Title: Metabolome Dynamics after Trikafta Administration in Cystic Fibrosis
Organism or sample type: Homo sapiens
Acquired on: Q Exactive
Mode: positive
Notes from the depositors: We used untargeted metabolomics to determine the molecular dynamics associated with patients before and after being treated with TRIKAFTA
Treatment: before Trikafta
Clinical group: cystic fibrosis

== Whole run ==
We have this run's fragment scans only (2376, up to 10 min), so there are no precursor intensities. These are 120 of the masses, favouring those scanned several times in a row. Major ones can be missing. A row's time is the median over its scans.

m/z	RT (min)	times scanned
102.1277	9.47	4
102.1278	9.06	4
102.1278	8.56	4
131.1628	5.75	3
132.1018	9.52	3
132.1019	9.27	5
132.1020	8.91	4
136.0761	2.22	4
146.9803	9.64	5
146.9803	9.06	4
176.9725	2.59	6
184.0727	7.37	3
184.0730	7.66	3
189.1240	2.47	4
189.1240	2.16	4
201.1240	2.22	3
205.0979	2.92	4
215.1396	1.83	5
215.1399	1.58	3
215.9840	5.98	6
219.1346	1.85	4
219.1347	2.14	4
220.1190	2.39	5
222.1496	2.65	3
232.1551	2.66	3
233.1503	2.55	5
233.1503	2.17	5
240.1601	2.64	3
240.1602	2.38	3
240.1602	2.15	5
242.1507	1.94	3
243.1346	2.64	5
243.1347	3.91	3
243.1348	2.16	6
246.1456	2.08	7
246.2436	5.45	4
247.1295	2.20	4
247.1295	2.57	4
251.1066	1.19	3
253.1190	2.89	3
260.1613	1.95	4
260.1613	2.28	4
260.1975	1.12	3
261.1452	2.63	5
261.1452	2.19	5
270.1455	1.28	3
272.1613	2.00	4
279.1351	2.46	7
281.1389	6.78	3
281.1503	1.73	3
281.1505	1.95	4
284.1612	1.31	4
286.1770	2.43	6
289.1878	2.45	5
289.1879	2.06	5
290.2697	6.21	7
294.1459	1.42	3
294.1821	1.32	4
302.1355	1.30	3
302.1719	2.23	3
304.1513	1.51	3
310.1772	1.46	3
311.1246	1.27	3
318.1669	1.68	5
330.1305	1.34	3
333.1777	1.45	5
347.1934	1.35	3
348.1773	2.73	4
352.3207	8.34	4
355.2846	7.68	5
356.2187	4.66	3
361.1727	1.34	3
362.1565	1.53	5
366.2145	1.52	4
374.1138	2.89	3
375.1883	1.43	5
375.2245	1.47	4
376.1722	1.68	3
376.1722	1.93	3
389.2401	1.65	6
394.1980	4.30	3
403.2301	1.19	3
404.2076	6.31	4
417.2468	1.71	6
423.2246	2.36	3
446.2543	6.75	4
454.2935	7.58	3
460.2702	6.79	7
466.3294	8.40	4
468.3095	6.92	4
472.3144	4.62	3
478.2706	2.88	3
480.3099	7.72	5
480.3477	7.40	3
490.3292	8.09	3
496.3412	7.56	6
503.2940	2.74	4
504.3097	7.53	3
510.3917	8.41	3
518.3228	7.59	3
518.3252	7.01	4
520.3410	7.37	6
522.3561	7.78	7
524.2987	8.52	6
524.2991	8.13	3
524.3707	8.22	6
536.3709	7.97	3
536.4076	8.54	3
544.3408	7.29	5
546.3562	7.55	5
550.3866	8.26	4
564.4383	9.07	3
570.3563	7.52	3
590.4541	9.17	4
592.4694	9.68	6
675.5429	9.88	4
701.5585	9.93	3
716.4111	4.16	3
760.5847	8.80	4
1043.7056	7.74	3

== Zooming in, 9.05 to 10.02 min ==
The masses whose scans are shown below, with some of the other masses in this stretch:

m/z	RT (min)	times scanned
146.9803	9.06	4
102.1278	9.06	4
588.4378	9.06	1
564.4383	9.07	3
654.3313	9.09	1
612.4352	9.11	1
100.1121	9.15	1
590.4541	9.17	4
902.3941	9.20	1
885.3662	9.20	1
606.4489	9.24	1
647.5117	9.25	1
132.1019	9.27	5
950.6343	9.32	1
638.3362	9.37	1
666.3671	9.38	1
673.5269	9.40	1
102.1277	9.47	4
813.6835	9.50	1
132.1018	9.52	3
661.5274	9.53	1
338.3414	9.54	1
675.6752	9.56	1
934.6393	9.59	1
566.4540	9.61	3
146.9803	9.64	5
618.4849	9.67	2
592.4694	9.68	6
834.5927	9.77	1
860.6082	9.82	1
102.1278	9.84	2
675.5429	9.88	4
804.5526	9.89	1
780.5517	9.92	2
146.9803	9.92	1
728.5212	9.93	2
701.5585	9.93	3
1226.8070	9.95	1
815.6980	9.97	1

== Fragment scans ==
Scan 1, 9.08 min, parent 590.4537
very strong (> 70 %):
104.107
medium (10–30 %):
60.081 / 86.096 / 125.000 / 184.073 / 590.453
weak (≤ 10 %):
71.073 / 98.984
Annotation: Composition C32H65NO6P+; not identified further. Estimated probability 0.98. Likely class: Glycerophospholipids.
Peak formulas, by exact mass:
- 590.453 C32H65NO6P+ precursor
- 184.073 C5H15NO4P+
- 125.000 C2H6O4P+
- 104.107 C5H14NO+
- 86.096 C5H12N+
- 60.081 C3H10N+

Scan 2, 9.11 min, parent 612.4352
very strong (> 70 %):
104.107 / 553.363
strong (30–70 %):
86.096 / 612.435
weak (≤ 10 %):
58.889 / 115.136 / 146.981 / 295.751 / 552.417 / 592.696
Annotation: Composition C32H64NNaO6P+; not identified further. Estimated probability 0.91. Likely class: Glycerophospholipids. This ion alone may not settle the call.
Peak formulas, by exact mass:
- 612.435 C32H64NNaO6P+ precursor
- 553.363 C29H55NaO6P+ loss of C3H9N
- 552.417 C30H60NNaO4P+ loss of C2H4O2
- 146.981 C2H5NaO4P+
- 104.107 C5H14NO+
- 86.096 C5H12N+

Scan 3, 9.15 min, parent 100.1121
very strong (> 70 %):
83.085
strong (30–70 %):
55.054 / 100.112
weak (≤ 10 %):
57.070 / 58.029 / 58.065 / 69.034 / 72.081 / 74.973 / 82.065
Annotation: Composition C6H14N+; not identified further. Estimated probability 1.00. Likely class: Organonitrogen compounds. May be an in-source fragment.
Peak formulas, by exact mass:
- 100.112 C6H14N+ precursor
- 83.085 C6H11+ loss of NH3
- 72.081 C4H10N+ loss of C2H4
- 58.065 C3H8N+ loss of C3H6
- 55.054 C4H7+ loss of C2H7N

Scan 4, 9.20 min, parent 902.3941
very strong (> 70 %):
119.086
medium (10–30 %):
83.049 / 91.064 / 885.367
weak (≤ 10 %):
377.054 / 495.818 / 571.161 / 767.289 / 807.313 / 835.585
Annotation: Precursor loses NH3 to 885.367. Small ions: 119.086 C9H11+.

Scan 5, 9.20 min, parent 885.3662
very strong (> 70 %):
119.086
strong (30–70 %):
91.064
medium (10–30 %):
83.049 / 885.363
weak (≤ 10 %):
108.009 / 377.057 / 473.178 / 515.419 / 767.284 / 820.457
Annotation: Tentative composition C53H59O8P2+. Estimated probability 0.69.
Peak formulas, by exact mass:
- 885.363 C53H59O8P2+ precursor
- 767.284 C51H45O3P2+
- 119.086 C9H11+
- 83.049 C5H7O+
Possible structures for C53H58O8P2 [M+H]+ (probability):
- 0.50 CC(C)(c1ccccc1)c1ccc(OP2(=O)OCC3(CO2)COP(=O)(Oc2ccc(C(C)(C)c4ccccc4)cc2C(C)(C)c2ccccc2)OC3)c(C(C)(C)c2ccccc2)c1
- 0.50 something else

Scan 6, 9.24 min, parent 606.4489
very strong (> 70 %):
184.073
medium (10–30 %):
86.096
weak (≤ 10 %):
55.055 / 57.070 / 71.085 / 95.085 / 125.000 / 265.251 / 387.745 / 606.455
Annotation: Ion C32H65NO7P+, likely [M+H]+ of C32H64NO7P; structure open. Estimated probability 0.87. Likely class: Glycerophospholipids.
Peak formulas, by exact mass:
- 606.455 C32H65NO7P+ precursor
- 184.073 C5H15NO4P+
- 125.000 C2H6O4P+
- 95.085 C7H11+
- 86.096 C5H12N+
- 71.085 C5H11+
- 57.070 C4H9+
- 55.055 C4H7+

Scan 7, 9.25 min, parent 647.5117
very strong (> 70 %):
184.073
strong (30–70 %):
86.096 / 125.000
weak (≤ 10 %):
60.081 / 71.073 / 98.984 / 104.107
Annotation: Lipid: SM 30:1;O2 (C35H71N2O6P, [M+H]+). Only the total of carbons and double bonds is known.
Peak formulas, by exact mass:
- 184.073 C5H15NO4P+
- 125.000 C2H6O4P+
- 98.984 H4O4P+
- 86.096 C5H12N+
- 60.081 C3H10N+

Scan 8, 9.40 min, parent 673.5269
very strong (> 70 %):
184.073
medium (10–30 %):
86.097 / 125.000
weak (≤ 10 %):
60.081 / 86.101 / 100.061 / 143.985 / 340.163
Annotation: sphingomyelin; SM 32:2;O2; C37H73N2O6P; [M+H]+. Only the total of carbons and double bonds is known.
Peak formulas, by exact mass:
- 184.073 C5H15NO4P+
- 143.985 C4H3NO3P+
- 125.000 C2H6O4P+
- 86.097 C5H12N+
- 60.081 C3H10N+

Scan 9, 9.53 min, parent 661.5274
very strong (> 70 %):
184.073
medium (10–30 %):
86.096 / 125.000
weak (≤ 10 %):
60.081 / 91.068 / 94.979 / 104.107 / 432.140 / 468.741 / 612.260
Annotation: Lipid: SM 31:1;O2 (C36H73N2O6P, [M+H]+).
Peak formulas, by exact mass:
- 184.073 C5H15NO4P+
- 125.000 C2H6O4P+
- 104.107 C5H14NO+
- 86.096 C5H12N+
- 60.081 C3H10N+

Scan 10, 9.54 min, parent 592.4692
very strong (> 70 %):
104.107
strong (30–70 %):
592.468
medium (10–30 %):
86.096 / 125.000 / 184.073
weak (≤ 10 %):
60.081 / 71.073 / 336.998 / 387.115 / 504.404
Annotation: Lipid LPC O-24:1 (C32H66NO6P, [M+H]+); chains and positions are not fixed. Estimated probability 0.95.
Peak formulas, by exact mass:
- 592.468 C32H67NO6P+ precursor
- 184.073 C5H15NO4P+
- 125.000 C2H6O4P+
- 104.107 C5H14NO+
- 86.096 C5H12N+
- 60.081 C3H10N+

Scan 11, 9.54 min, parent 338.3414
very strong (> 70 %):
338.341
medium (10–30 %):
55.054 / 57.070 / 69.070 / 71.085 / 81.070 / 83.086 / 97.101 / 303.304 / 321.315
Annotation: Composition C22H44NO+; not identified further. Estimated probability 1.00. Likely class: Fatty Acyls.
Peak formulas, by exact mass:
- 338.341 C22H44NO+ precursor
- 321.315 C22H41O+ loss of NH3
- 303.304 C22H39+ loss of H2O + NH3
- 97.101 C7H13+
- 83.086 C6H11+
- 81.070 C6H9+
- 71.085 C5H11+
- 69.070 C5H9+
- 57.070 C4H9+
- 55.054 C4H7+

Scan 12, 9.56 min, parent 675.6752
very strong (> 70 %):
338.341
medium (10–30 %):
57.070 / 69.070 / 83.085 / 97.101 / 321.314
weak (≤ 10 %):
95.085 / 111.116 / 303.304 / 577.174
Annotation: Composition C44H87N2O2+; not identified further. Estimated probability 0.98.
Peak formulas, by exact mass:
- 338.341 C22H44NO+
- 321.314 C22H41O+
- 303.304 C22H39+
- 111.116 C8H15+
- 97.101 C7H13+
- 95.085 C7H11+
- 83.085 C6H11+
- 69.070 C5H9+
- 57.070 C4H9+

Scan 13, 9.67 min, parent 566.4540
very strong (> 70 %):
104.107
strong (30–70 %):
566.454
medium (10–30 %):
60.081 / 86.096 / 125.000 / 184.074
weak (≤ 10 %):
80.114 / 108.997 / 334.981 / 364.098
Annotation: Ion C30H65NO6P+, likely [M+H]+ of C30H64NO6P; structure open. Estimated probability 0.92. Likely class: Glycerophospholipids.
Peak formulas, by exact mass:
- 566.454 C30H65NO6P+ precursor
- 184.074 C5H15NO4P+
- 125.000 C2H6O4P+
- 104.107 C5H14NO+
- 86.096 C5H12N+
- 60.081 C3H10N+

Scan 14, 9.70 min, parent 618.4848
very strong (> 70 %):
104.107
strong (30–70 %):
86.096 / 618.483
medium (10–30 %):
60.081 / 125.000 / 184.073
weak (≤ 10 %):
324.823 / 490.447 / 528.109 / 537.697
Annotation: Composition C34H69NO6P+; not identified further. Estimated probability 0.91. Likely class: Glycerophospholipids.
Peak formulas, by exact mass:
- 618.483 C34H69NO6P+ precursor
- 184.073 C5H15NO4P+
- 125.000 C2H6O4P+
- 104.107 C5H14NO+
- 86.096 C5H12N+
- 60.081 C3H10N+

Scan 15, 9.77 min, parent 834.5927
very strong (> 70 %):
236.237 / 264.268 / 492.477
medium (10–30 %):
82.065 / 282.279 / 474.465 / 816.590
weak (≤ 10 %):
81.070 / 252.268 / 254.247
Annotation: Ion C44H84NO13+, likely [M+H]+ of C44H83NO13; structure open. Estimated probability 0.99. Likely class: Sphingolipids.
Peak formulas, by exact mass:
- 492.477 C32H62NO2+
- 282.279 C18H36NO+
- 264.268 C18H34N+
- 254.247 C16H32NO+
- 252.268 C17H34N+
- 236.237 C16H30N+
- 82.065 C5H8N+
- 81.070 C6H9+

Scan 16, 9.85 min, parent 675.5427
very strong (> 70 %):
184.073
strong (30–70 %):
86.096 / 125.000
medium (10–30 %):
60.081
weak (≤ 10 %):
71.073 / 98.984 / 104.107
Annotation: [M+H]+ of SM 32:1;O2, C37H75N2O6P (rule-based lipid annotation).
Peak formulas, by exact mass:
- 184.073 C5H15NO4P+
- 125.000 C2H6O4P+
- 98.984 H4O4P+
- 86.096 C5H12N+
- 60.081 C3H10N+

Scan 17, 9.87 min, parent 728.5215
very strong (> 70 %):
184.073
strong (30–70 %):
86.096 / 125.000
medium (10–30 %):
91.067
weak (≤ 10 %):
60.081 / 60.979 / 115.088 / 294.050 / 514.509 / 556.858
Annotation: Level 3: PC 32:3 | C40H74NO8P | [M+H]+.
Peak formulas, by exact mass:
- 184.073 C5H15NO4P+
- 125.000 C2H6O4P+
- 86.096 C5H12N+
- 60.081 C3H10N+

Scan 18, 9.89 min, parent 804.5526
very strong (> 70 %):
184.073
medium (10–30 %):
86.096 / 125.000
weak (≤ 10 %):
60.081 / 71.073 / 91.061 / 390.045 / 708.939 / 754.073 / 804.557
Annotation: [M+H]+ of PC 38:7, C46H78NO8P (rule-based lipid annotation).
Peak formulas, by exact mass:
- 804.557 C46H79NO8P+ precursor
- 184.073 C5H15NO4P+
- 125.000 C2H6O4P+
- 86.096 C5H12N+

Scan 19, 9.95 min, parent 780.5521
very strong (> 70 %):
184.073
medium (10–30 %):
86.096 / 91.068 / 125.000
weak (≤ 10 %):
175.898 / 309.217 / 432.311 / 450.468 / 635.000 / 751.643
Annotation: phosphatidylcholine; PC 36:5; C44H78NO8P; [M+H]+.
Peak formulas, by exact mass:
- 450.468 C30H60NO+
- 432.311 C26H42NO4+
- 184.073 C5H15NO4P+
- 125.000 C2H6O4P+
- 86.096 C5H12N+

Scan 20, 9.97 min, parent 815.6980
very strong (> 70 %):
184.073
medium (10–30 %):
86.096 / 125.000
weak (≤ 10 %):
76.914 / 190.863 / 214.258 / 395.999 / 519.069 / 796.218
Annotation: [M+H]+ of SM 42:1;O2, C47H95N2O6P (rule-based lipid annotation).
Peak formulas, by exact mass:
- 184.073 C5H15NO4P+
- 125.000 C2H6O4P+
- 86.096 C5H12N+

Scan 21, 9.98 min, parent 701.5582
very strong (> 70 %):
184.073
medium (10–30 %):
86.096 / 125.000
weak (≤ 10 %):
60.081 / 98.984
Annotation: SM 34:2;O2, C39H77N2O6P, [M+H]+; sphingomyelin by its class-specific fragments.
Peak formulas, by exact mass:
- 184.073 C5H15NO4P+
- 125.000 C2H6O4P+
- 86.096 C5H12N+
- 60.081 C3H10N+

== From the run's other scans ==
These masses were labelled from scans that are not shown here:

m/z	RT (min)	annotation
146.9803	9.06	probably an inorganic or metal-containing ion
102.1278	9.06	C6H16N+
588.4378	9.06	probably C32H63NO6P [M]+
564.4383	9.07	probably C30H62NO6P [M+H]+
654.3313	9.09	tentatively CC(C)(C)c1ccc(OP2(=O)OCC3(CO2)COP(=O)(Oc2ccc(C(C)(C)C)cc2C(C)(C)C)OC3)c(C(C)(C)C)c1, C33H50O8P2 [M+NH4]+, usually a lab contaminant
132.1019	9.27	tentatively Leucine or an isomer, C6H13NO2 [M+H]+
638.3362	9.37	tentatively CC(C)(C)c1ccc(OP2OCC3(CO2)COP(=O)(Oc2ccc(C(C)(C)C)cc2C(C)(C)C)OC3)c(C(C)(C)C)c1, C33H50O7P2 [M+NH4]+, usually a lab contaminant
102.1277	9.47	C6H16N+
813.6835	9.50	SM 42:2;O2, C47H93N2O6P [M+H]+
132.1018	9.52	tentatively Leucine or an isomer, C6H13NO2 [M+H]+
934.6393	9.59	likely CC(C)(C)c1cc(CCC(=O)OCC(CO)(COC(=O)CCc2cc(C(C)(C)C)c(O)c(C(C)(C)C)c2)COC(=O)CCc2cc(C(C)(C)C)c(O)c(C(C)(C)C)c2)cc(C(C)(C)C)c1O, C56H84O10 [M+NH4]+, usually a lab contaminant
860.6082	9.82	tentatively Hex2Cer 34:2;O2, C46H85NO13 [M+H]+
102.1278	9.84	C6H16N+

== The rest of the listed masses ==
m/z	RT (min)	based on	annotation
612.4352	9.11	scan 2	probably C32H64NNaO6P+
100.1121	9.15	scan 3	C6H14N+
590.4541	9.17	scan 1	C32H65NO6P+
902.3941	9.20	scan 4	unknown
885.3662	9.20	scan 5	tentatively C53H59O8P2+
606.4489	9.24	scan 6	probably C32H64NO7P [M+H]+
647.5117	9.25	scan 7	SM 30:1;O2, C35H71N2O6P [M+H]+
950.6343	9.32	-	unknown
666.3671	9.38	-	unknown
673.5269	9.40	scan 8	SM 32:2;O2, C37H73N2O6P [M+H]+
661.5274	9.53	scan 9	SM 31:1;O2, C36H73N2O6P [M+H]+
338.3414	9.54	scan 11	C22H44NO+
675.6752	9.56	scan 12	C44H87N2O2+
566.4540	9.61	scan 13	probably C30H64NO6P [M+H]+
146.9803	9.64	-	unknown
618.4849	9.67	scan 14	C34H69NO6P+
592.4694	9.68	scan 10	LPC O-24:1, C32H66NO6P [M+H]+
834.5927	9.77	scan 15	probably C44H83NO13 [M+H]+
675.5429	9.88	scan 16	SM 32:1;O2, C37H75N2O6P [M+H]+
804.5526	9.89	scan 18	PC 38:7, C46H78NO8P [M+H]+
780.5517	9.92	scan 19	PC 36:5, C44H78NO8P [M+H]+
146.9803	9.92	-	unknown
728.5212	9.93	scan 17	PC 32:3, C40H74NO8P [M+H]+
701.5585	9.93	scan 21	SM 34:2;O2, C39H77N2O6P [M+H]+
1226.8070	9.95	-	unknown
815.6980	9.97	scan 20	SM 42:1;O2, C47H95N2O6P [M+H]+